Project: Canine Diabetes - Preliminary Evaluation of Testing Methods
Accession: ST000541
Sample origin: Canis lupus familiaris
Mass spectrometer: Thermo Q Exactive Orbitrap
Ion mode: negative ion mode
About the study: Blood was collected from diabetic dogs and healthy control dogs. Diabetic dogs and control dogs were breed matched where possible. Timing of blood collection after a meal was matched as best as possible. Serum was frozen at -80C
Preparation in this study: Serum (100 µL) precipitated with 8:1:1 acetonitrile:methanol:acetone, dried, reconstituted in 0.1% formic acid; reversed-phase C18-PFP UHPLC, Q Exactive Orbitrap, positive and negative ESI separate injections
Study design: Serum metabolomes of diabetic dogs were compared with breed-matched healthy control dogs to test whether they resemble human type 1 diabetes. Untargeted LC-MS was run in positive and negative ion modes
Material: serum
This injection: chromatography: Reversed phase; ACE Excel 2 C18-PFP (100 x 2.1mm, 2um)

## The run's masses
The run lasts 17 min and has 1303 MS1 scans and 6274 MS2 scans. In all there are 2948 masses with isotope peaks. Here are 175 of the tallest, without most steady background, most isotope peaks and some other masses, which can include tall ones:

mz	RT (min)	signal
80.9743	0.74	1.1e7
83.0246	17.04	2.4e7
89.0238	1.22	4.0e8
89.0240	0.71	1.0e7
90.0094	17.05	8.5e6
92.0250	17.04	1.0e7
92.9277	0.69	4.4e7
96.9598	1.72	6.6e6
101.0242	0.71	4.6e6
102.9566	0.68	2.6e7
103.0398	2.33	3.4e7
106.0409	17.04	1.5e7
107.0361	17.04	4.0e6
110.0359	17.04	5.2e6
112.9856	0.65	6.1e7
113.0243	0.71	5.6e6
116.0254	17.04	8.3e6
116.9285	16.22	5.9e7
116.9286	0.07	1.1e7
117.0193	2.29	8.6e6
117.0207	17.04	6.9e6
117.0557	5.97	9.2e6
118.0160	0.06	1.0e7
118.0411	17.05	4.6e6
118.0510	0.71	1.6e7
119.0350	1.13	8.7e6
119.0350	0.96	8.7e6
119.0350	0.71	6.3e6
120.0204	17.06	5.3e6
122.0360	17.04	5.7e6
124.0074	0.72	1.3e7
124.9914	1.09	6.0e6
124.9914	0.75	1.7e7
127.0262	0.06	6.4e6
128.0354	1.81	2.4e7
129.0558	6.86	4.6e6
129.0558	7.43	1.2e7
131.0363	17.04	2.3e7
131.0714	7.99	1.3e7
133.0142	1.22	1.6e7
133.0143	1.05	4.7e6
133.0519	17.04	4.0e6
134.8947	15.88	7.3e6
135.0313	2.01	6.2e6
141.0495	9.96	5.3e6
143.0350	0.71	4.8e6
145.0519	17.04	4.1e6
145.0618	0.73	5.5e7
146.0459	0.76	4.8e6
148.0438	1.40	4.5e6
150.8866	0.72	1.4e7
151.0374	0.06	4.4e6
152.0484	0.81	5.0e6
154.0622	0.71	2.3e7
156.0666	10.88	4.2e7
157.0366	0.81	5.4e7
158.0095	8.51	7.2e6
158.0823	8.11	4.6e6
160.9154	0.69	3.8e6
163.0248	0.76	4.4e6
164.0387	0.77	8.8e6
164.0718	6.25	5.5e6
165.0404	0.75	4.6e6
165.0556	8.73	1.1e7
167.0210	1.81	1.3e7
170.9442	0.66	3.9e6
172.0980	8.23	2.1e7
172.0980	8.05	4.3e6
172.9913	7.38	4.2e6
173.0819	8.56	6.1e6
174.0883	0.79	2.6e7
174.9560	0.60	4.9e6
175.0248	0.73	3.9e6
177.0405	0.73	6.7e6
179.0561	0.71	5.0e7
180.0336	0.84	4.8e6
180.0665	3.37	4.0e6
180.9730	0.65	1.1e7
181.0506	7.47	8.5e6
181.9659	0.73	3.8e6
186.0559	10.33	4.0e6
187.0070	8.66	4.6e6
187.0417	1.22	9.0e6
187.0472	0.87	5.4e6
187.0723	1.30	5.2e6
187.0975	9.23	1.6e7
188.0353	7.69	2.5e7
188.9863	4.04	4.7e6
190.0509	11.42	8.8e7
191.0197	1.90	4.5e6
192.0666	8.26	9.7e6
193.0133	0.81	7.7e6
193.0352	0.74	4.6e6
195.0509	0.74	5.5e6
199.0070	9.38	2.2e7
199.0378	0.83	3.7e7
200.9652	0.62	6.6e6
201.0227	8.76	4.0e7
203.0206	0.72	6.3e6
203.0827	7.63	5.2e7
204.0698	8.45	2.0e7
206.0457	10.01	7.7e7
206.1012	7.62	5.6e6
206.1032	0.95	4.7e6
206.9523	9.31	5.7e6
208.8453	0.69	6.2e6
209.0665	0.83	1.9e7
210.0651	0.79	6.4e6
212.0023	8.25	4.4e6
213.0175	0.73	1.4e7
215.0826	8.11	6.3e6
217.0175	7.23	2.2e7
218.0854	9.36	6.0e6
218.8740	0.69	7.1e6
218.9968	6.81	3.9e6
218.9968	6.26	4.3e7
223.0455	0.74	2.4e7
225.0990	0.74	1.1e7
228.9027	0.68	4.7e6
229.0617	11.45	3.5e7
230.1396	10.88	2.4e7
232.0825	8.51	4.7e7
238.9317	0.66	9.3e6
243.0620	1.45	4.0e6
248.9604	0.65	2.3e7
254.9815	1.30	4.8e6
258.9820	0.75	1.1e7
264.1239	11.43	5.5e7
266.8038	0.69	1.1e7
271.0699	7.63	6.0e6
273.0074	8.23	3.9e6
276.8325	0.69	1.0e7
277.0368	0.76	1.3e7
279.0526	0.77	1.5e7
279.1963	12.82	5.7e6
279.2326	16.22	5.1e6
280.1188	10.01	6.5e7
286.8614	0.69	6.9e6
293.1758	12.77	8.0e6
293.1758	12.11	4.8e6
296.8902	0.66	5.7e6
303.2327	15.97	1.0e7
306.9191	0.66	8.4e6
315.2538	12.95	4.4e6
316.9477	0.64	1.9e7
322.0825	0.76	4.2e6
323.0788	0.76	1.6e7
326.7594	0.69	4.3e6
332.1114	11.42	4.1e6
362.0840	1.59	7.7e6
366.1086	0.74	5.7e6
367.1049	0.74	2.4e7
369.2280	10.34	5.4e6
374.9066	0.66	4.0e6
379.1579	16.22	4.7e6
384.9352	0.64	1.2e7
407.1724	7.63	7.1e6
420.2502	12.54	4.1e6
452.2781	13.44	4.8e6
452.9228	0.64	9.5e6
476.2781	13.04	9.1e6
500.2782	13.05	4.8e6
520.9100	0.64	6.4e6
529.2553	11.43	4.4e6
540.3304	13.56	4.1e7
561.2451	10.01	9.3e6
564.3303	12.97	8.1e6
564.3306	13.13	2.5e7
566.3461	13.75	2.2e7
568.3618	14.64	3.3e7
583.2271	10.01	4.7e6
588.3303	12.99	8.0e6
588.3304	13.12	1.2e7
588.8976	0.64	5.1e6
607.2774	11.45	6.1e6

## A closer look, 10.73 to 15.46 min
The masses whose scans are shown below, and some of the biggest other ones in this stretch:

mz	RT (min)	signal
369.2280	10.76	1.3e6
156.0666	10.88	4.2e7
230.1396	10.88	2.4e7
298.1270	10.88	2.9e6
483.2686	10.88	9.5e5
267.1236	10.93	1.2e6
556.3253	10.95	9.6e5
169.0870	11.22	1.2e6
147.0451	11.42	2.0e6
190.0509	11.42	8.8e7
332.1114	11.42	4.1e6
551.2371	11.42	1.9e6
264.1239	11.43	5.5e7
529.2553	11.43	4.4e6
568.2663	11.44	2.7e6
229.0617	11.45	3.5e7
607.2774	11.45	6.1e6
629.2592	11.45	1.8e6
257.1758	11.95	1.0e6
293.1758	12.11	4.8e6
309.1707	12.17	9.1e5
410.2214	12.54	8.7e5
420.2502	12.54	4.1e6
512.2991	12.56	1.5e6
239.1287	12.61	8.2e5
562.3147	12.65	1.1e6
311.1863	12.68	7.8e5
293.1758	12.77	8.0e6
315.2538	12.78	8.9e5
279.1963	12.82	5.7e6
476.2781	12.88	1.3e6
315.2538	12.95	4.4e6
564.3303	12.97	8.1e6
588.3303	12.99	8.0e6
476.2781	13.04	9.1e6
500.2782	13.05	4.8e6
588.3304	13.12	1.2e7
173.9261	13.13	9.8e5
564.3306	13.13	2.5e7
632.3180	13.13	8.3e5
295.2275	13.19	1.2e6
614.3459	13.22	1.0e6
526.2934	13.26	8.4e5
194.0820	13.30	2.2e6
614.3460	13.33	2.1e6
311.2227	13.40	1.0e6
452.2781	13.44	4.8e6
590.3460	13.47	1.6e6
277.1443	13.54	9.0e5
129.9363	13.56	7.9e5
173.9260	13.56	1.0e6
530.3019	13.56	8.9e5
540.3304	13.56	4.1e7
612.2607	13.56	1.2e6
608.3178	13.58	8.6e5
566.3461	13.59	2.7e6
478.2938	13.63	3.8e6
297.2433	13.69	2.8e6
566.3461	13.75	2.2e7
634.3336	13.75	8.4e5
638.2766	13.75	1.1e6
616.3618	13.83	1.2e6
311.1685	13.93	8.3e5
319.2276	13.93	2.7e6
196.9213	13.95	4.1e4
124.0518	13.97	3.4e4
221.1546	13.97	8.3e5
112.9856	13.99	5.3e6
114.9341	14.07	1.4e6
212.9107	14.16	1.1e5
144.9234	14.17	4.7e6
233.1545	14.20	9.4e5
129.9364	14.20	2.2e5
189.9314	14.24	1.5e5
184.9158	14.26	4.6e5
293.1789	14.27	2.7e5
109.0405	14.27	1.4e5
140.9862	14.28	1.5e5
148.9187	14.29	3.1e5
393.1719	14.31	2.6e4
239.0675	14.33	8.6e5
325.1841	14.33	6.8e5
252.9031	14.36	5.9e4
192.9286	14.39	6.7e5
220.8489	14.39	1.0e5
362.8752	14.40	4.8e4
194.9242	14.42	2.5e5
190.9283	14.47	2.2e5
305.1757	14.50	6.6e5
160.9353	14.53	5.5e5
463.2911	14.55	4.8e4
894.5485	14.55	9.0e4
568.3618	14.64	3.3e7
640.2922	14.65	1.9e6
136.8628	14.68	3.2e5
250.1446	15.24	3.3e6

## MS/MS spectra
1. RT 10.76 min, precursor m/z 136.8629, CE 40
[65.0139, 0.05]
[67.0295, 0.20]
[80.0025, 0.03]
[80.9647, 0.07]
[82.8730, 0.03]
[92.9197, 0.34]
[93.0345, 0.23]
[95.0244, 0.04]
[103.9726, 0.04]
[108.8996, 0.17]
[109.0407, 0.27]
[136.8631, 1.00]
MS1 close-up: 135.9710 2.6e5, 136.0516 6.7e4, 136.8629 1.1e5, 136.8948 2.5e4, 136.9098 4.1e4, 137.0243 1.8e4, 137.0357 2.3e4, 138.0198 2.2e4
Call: Likely inorganic or metal-containing ion. The spectrum may be mixed.

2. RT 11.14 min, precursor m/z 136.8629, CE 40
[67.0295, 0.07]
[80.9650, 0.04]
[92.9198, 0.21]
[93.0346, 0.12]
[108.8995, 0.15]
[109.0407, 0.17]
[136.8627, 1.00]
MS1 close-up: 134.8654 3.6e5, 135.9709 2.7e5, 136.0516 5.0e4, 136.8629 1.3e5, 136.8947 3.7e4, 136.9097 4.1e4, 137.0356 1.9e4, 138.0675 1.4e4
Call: Likely inorganic or metal-containing ion. The spectrum may be mixed.

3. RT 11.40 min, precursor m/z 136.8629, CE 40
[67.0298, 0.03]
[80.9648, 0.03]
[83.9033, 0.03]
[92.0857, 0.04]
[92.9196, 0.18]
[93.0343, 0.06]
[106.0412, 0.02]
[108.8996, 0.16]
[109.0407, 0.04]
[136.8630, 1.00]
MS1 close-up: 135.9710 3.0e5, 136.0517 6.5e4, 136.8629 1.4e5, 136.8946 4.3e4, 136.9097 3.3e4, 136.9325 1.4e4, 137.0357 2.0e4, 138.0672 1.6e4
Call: Likely inorganic or metal-containing ion.

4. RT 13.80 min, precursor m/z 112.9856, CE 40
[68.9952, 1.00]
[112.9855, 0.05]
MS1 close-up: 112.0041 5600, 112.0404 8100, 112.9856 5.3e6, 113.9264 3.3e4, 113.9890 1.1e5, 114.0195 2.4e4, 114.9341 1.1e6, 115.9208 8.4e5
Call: Likely Trifluoroacetic acid, O=C(O)C(F)(F)F (C2HF3O2, [M-H]-). This scan alone may not settle the call.
Possible structures for C2HF3O2 [M-H]- (probability):
  0.77 Trifluoroacetic acid, O=C(O)C(F)(F)F
  0.23 none of these
Annotated peaks:
  m/z 112.9855 precursor
  m/z 68.9952 CF3- loss of CO2

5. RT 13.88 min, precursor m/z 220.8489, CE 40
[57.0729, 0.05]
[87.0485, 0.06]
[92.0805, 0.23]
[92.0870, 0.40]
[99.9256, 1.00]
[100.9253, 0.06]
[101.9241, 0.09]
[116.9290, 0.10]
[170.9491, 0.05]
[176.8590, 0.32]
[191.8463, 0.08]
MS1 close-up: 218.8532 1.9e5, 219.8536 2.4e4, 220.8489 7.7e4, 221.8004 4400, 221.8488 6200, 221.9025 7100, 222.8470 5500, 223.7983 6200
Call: Likely inorganic or metal-containing ion.

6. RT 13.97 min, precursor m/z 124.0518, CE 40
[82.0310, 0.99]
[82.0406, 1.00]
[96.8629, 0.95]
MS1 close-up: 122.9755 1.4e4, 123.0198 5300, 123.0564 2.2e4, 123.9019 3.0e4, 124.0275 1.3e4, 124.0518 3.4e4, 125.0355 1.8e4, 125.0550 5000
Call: Ion formula probably C5H6N3O-. This scan alone may not settle the call. The spectrum may be mixed.

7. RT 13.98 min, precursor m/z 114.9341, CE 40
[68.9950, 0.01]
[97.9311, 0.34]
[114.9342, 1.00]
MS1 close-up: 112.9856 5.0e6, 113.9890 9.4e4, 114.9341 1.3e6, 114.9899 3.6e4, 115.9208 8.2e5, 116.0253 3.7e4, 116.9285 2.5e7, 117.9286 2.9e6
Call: Likely inorganic or metal-containing ion. This scan alone may not settle the call.

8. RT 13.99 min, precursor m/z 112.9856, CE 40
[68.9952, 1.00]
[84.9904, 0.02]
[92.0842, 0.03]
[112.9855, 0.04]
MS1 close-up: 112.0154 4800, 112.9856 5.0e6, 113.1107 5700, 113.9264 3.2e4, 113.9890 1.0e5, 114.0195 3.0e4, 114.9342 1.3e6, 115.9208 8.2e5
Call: Tentatively Trifluoroacetic acid, O=C(O)C(F)(F)F or a related isomer (C2HF3O2, [M-H]-). Class: Carboxylic acids and derivatives.
Possible structures for C2HF3O2 [M-H]- (probability):
  0.48 Trifluoroacetic acid, O=C(O)C(F)(F)F
  0.52 none of these
Annotated peaks:
  m/z 112.9855 precursor
  m/z 68.9952 CF3- loss of CO2

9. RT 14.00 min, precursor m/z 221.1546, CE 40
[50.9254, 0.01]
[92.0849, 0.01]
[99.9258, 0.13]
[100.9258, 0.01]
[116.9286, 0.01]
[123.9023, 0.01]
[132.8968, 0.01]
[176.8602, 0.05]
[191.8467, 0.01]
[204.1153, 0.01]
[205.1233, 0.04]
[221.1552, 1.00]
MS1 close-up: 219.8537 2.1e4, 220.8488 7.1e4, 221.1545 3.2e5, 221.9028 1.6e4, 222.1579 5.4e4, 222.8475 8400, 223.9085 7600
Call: C14H21O2-; most likely C14H22O2 as [M-H]-. No structure assigned.

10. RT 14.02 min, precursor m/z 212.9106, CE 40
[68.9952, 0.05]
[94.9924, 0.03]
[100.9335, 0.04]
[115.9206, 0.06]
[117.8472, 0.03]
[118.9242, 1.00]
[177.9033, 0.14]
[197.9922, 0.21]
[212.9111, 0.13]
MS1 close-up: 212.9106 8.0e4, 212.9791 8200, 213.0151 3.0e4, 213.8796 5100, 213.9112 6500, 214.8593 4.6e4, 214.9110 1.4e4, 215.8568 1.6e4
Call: Likely inorganic or metal-containing ion.

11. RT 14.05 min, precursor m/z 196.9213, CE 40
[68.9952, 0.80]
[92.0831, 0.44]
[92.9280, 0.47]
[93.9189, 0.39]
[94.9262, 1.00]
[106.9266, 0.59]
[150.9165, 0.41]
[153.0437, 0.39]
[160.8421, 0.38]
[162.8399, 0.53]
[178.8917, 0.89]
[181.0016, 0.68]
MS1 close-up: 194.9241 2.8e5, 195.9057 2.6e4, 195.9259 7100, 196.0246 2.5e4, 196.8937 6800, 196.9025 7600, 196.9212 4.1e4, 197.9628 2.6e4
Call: Likely inorganic or metal-containing ion. This scan alone may not settle the call.

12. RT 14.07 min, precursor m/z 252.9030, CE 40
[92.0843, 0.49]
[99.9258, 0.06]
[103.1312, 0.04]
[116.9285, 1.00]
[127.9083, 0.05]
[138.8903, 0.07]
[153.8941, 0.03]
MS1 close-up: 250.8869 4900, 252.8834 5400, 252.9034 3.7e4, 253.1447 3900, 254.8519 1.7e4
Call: Likely inorganic or metal-containing ion.

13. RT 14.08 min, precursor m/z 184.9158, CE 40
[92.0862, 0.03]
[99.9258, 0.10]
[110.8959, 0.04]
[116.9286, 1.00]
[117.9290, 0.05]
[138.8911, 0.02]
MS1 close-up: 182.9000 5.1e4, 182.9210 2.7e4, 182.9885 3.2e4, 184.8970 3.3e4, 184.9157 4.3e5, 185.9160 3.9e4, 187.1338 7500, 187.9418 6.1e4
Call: Likely inorganic or metal-containing ion.

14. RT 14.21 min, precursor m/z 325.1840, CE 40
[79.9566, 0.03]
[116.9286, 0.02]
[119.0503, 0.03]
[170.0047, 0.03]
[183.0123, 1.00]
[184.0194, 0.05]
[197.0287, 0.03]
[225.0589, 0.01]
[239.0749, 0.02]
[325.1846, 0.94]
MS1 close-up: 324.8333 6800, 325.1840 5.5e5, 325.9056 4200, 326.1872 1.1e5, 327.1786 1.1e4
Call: Tentatively 4-dodecan-6-ylbenzenesulfonic acid, CCCCCCC(CCCCC)c1ccc(S(=O)(=O)O)cc1 or a related isomer (C18H30O3S, [M-H]-).
Annotated peaks:
  m/z 325.1846 precursor
  m/z 183.0123 C8H7O3S-

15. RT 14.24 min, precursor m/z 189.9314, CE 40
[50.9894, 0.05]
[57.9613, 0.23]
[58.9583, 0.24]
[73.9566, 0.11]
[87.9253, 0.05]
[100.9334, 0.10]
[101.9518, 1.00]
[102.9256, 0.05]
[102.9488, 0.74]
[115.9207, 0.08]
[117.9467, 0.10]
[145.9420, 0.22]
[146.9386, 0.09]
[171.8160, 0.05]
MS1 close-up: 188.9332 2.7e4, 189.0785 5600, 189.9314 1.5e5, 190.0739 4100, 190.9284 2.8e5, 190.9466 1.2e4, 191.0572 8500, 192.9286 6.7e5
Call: Likely inorganic or metal-containing ion.

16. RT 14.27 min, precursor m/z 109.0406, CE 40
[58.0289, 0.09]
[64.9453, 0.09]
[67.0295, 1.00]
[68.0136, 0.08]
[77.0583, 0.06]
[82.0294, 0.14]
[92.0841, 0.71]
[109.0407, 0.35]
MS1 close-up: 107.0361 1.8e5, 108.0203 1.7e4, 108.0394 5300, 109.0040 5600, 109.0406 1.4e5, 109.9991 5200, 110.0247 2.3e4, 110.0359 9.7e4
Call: Ion formula probably C5H5N2O-. This scan alone may not settle the call.
Annotated peaks:
  m/z 109.0407 precursor
  m/z 82.0294 C4H4NO- loss of HCN
  m/z 68.0136 C3H2NO- loss of C2H3N
  m/z 67.0295 C3H3N2- loss of C2H2O

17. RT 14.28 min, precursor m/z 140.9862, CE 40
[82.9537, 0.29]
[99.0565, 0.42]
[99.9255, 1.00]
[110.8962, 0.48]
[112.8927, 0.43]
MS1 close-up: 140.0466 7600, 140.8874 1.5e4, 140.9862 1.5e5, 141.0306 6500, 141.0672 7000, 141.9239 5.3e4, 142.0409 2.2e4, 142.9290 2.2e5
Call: Likely inorganic or metal-containing ion.

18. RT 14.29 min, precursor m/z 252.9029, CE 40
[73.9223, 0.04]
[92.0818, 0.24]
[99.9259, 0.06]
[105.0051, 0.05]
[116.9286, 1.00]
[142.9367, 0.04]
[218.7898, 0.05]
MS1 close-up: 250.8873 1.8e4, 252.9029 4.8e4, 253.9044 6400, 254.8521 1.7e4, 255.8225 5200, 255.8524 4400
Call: Likely inorganic or metal-containing ion.

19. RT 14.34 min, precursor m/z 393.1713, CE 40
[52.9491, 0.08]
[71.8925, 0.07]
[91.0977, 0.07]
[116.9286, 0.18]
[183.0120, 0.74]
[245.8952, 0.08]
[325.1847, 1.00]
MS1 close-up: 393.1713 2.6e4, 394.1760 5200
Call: Elutes with scan 14, and the two masses fit one molecule, C18H30O3S, as [M-H]- there and [M-H+HCOONa]- here. The ion is then C19H30NaO5S-.
Annotated peaks:
  m/z 325.1847 C18H29O3S- loss of CHNaO2
  m/z 183.0120 C8H7O3S-

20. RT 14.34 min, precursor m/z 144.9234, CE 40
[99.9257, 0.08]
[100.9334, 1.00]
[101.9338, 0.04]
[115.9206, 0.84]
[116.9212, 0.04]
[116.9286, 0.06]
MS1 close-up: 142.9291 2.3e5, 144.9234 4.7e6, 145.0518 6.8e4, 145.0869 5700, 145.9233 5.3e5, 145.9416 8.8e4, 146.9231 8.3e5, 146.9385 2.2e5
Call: Likely inorganic or metal-containing ion.

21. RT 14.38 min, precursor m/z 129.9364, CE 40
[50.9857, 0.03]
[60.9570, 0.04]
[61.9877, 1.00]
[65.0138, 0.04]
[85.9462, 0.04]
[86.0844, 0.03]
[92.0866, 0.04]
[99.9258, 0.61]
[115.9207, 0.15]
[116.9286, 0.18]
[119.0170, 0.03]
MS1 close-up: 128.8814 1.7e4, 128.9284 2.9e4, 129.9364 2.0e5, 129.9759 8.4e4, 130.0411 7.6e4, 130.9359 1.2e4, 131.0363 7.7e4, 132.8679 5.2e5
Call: Likely inorganic or metal-containing ion.

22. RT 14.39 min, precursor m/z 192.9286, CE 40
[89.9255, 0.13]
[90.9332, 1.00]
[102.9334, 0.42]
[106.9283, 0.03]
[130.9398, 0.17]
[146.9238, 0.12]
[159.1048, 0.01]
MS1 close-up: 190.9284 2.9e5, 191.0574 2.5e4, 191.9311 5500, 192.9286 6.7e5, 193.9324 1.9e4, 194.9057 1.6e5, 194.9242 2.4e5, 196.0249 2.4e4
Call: Likely inorganic or metal-containing ion.

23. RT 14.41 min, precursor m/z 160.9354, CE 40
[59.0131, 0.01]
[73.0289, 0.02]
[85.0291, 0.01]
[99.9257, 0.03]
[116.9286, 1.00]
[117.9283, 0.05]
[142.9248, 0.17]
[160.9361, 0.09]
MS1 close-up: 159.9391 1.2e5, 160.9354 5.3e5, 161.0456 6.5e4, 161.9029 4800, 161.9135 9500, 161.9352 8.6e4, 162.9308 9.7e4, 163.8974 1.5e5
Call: Likely inorganic or metal-containing ion.

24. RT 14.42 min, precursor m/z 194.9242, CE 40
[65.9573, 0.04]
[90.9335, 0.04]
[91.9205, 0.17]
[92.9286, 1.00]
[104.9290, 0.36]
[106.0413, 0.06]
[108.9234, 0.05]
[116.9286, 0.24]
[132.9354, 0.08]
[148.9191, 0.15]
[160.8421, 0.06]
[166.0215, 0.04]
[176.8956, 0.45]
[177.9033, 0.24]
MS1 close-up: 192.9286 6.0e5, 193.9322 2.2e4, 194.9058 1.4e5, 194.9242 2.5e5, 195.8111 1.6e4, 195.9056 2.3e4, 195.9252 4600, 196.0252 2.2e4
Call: Likely inorganic or metal-containing ion.

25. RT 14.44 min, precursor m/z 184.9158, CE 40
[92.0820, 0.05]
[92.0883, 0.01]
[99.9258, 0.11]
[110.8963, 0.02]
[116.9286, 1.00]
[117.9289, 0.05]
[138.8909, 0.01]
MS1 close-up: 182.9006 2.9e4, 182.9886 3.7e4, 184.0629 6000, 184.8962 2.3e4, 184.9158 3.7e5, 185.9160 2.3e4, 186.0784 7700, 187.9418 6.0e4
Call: Likely inorganic or metal-containing ion.

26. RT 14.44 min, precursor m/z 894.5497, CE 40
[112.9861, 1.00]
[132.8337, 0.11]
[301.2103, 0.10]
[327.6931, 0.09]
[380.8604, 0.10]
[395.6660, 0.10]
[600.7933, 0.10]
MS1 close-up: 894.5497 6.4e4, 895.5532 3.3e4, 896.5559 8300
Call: Ion formula probably C48H81NO12P-. Much of the strong signal is not assigned to this ion.

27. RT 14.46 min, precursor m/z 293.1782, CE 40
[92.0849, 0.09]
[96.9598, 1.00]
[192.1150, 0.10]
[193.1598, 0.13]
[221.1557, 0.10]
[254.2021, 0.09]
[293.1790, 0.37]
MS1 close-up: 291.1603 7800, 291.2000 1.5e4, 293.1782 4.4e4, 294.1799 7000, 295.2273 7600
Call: Tentatively Myristyl sulfate, CCCCCCCCCCCCCCOS(=O)(=O)O or a related isomer (C14H30O4S, [M-H]-).
Annotated peaks:
  m/z 293.1790 precursor
  m/z 221.1557 C14H21O2-
  m/z 193.1598 C13H21O-
  m/z 96.9598 HO4S-

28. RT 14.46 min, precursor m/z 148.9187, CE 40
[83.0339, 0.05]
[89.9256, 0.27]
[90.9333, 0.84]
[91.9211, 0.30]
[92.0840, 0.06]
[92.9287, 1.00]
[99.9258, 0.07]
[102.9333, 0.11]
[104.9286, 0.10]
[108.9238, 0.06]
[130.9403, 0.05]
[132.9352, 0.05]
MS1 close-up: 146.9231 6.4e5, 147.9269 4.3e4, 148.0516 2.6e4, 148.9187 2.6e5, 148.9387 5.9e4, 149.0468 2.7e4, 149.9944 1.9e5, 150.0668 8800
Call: Likely inorganic or metal-containing ion.

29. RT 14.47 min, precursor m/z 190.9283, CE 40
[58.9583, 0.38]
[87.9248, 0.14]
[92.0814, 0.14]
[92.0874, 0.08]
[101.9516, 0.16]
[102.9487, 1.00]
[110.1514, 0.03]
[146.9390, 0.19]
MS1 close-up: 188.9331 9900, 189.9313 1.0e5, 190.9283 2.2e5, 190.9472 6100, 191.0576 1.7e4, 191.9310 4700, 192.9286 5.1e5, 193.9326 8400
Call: Likely inorganic or metal-containing ion.

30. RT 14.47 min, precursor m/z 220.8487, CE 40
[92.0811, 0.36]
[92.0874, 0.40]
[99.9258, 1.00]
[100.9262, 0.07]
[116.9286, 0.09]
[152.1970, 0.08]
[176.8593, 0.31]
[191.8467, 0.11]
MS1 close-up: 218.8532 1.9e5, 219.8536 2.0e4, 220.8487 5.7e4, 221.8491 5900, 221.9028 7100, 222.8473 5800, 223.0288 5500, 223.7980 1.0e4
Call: Likely inorganic or metal-containing ion.

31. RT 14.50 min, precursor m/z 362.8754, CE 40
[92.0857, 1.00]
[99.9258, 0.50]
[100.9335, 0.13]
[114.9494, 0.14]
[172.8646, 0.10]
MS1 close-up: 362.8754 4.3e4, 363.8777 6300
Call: Likely inorganic or metal-containing ion.

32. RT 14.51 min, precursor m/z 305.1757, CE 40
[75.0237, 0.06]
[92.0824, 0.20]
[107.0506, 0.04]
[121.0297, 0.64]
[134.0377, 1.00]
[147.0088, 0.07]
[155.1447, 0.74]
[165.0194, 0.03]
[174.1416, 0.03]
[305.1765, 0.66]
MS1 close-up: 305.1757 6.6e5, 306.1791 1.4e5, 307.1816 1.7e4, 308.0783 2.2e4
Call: Likely Decyl hydrogen phthalate, CCCCCCCCCCOC(=O)c1ccccc1C(=O)O or a close isomer (C18H26O4, [M-H]-). Class: Benzene and substituted derivatives.
Possible structures for C18H26O4 [M-H]- (probability):
  0.07 Monoisodecyl phthalate, CC(C)CCCCCCCOC(=O)c1ccccc1C(=O)O
  0.07 Decyl hydrogen phthalate, CCCCCCCCCCOC(=O)c1ccccc1C(=O)O
  0.86 none of these
Annotated peaks:
  m/z 305.1765 precursor
  m/z 155.1447 C10H19O-
  m/z 134.0377 C8H6O2-•
  m/z 121.0297 C7H5O2-
  m/z 107.0506 C7H7O-

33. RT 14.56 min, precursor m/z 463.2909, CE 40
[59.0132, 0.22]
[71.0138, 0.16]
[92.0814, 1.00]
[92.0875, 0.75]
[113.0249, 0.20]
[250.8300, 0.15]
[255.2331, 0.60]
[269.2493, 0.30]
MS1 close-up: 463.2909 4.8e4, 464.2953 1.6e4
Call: Formula: undetermined. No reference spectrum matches.

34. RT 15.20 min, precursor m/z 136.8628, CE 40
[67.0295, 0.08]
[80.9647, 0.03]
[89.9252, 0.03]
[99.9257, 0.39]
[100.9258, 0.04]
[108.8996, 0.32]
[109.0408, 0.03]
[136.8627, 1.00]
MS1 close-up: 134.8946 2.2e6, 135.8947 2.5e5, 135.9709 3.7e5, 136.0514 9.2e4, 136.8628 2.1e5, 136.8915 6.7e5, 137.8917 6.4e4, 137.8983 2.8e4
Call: Likely inorganic or metal-containing ion. The spectrum may be mixed.

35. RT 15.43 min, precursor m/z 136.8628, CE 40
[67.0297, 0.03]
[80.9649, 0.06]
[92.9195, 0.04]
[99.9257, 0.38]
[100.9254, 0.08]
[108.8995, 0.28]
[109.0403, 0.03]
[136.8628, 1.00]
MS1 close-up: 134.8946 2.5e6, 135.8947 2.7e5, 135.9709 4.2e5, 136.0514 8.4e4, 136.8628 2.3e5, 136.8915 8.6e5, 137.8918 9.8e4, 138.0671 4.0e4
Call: Likely inorganic or metal-containing ion. The spectrum may be mixed.

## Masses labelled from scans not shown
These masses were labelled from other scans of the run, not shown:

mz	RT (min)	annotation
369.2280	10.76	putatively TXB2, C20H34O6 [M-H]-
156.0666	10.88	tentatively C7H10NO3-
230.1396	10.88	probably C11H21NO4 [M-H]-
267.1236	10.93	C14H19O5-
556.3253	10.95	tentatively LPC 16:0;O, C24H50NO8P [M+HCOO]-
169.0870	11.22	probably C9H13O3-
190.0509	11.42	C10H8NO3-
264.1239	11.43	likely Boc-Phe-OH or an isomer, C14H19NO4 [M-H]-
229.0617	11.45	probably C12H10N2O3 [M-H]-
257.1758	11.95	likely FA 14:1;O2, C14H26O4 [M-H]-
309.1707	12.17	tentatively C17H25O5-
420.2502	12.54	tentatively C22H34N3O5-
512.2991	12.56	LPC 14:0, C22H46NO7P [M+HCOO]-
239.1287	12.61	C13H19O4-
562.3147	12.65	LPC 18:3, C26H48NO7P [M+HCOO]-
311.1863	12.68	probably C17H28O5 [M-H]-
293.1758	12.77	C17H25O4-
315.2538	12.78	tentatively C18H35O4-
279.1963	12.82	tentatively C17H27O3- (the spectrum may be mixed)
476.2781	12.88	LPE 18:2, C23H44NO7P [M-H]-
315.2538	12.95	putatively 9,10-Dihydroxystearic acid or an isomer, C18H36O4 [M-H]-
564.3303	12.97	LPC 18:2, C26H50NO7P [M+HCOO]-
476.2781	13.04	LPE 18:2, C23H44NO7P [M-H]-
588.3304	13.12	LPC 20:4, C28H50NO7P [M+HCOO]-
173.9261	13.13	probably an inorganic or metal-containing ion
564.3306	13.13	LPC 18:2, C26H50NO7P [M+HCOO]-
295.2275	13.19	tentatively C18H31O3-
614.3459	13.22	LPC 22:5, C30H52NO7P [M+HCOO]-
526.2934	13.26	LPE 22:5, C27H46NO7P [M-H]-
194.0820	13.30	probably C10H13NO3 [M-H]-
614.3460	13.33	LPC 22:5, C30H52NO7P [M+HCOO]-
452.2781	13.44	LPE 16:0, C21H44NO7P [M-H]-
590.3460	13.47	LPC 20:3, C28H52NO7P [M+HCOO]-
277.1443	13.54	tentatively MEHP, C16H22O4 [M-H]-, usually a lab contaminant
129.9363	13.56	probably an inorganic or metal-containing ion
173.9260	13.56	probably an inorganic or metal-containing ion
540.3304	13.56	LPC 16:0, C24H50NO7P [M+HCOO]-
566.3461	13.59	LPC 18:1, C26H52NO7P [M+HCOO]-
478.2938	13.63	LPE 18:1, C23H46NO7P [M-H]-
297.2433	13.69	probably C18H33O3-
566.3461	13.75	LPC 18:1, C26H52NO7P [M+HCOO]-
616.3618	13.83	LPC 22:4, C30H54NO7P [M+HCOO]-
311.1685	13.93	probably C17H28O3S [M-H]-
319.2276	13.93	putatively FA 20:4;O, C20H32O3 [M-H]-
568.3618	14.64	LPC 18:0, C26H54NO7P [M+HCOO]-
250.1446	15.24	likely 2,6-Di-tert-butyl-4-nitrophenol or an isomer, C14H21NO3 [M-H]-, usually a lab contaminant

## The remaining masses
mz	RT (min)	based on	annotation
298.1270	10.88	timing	probably [M-H+HCOONa]- of the molecule that gives 230.1396 (C11H21NO4)
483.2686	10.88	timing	probably [2M+Na-2H]- of the molecule that gives 230.1396 (C11H21NO4)
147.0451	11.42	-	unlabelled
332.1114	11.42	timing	probably [M-H+HCOONa]- of the molecule that gives 264.1239 (likely Boc-Phe-OH or an isomer)
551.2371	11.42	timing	probably [2M+Na-2H]- of the molecule that gives 264.1239 (likely Boc-Phe-OH or an isomer)
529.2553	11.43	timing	probably [2M-H]- of the molecule that gives 264.1239 (likely Boc-Phe-OH or an isomer)
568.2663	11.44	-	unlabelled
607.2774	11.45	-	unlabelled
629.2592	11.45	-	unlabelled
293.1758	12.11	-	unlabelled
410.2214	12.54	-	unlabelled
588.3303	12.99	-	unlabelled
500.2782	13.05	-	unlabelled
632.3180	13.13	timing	probably [M+HCOO+HCOONa]- of the molecule that gives 564.3306 (LPC 18:2)
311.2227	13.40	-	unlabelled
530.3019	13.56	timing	probably [M+Cl]- of the molecule that gives 540.3304 (LPC 16:0)
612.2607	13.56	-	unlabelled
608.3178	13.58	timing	probably [M+HCOO+HCOONa]- of the molecule that gives 540.3304 (LPC 16:0)
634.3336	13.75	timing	probably [M+HCOO+HCOONa]- of the molecule that gives 566.3461 (LPC 18:1)
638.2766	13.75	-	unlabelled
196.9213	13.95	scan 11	probably an inorganic or metal-containing ion
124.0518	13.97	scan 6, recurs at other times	tentatively C5H6N3O- (the spectrum may be mixed) (perhaps background, or a peak's tail)
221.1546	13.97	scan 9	probably C14H22O2 [M-H]-
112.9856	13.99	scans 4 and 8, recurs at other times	likely Trifluoroacetic acid, C2HF3O2 [M-H]-, usually a lab contaminant (perhaps background, or a peak's tail)
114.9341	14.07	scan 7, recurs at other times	probably an inorganic or metal-containing ion (perhaps background, or a peak's tail)
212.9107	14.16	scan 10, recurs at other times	probably an inorganic or metal-containing ion (perhaps background, or a peak's tail)
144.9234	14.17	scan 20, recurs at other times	probably an inorganic or metal-containing ion (perhaps background, or a peak's tail)
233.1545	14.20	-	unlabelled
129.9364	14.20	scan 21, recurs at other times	probably an inorganic or metal-containing ion (perhaps background, or a peak's tail)
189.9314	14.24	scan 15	probably an inorganic or metal-containing ion
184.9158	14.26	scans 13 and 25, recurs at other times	probably an inorganic or metal-containing ion (perhaps background, or a peak's tail)
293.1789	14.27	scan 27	tentatively Myristyl sulfate or an isomer, C14H30O4S [M-H]-, usually a lab contaminant
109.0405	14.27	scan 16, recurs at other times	tentatively C5H5N2O- (perhaps background, or a peak's tail)
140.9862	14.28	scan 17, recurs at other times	probably an inorganic or metal-containing ion (perhaps background, or a peak's tail)
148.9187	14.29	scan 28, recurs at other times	probably an inorganic or metal-containing ion (perhaps background, or a peak's tail)
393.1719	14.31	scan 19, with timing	probably [M-H+HCOONa]- of the molecule that gives 325.1841 (tentatively 4-dodecan-6-ylbenzenesulfonic acid or an isomer), usually a lab contaminant
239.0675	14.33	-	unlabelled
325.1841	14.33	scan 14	tentatively 4-dodecan-6-ylbenzenesulfonic acid or an isomer, C18H30O3S [M-H]-, usually a lab contaminant
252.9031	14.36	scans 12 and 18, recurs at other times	probably an inorganic or metal-containing ion (perhaps background, or a peak's tail)
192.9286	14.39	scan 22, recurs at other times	probably an inorganic or metal-containing ion (perhaps background, or a peak's tail)
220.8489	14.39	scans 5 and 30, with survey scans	probably an isotope peak of 218.8533
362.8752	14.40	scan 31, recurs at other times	probably an inorganic or metal-containing ion (perhaps background, or a peak's tail)
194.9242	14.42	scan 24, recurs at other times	probably an inorganic or metal-containing ion (perhaps background, or a peak's tail)
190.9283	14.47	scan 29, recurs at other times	probably an inorganic or metal-containing ion (perhaps background, or a peak's tail)
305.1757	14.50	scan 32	likely Decyl hydrogen phthalate or an isomer, C18H26O4 [M-H]-, usually a lab contaminant
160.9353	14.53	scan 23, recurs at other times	probably an inorganic or metal-containing ion (perhaps background, or a peak's tail)
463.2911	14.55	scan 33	unlabelled
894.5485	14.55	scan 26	tentatively C48H81NO12P- (the spectrum may be mixed)
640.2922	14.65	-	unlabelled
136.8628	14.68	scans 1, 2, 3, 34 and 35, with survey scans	probably an isotope peak of 134.8654

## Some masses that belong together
- At 10.88 min, 3 masses probably come from one molecule, C11H21NO4: 230.1396 [M-H]-, 298.1270 [M-H+HCOONa]- and 483.2686 [2M+Na-2H]-.
- At 11.43 min, 4 masses probably come from one molecule, likely Boc-Phe-OH or an isomer (C14H19NO4): 264.1239 [M-H]-, 332.1114 [M-H+HCOONa]-, 529.2553 [2M-H]- and 551.2371 [2M+Na-2H]-.
- At 13.13 min, 2 masses probably come from one molecule, LPC 18:2 (C26H50NO7P): 564.3306 [M+HCOO]- and 632.3180 [M+HCOO+HCOONa]-.
- At 13.56 min, 3 masses probably come from one molecule, LPC 16:0 (C24H50NO7P): 540.3304 [M+HCOO]-, 530.3019 [M+Cl]- and 608.3178 [M+HCOO+HCOONa]-.
- At 13.75 min, 2 masses probably come from one molecule, LPC 18:1 (C26H52NO7P): 566.3461 [M+HCOO]- and 634.3336 [M+HCOO+HCOONa]-.
- At 14.33 min, 2 masses probably come from one molecule, tentatively 4-dodecan-6-ylbenzenesulfonic acid or an isomer (C18H30O3S), usually a lab contaminant: 325.1841 [M-H]- and 393.1719 [M-H+HCOONa]-.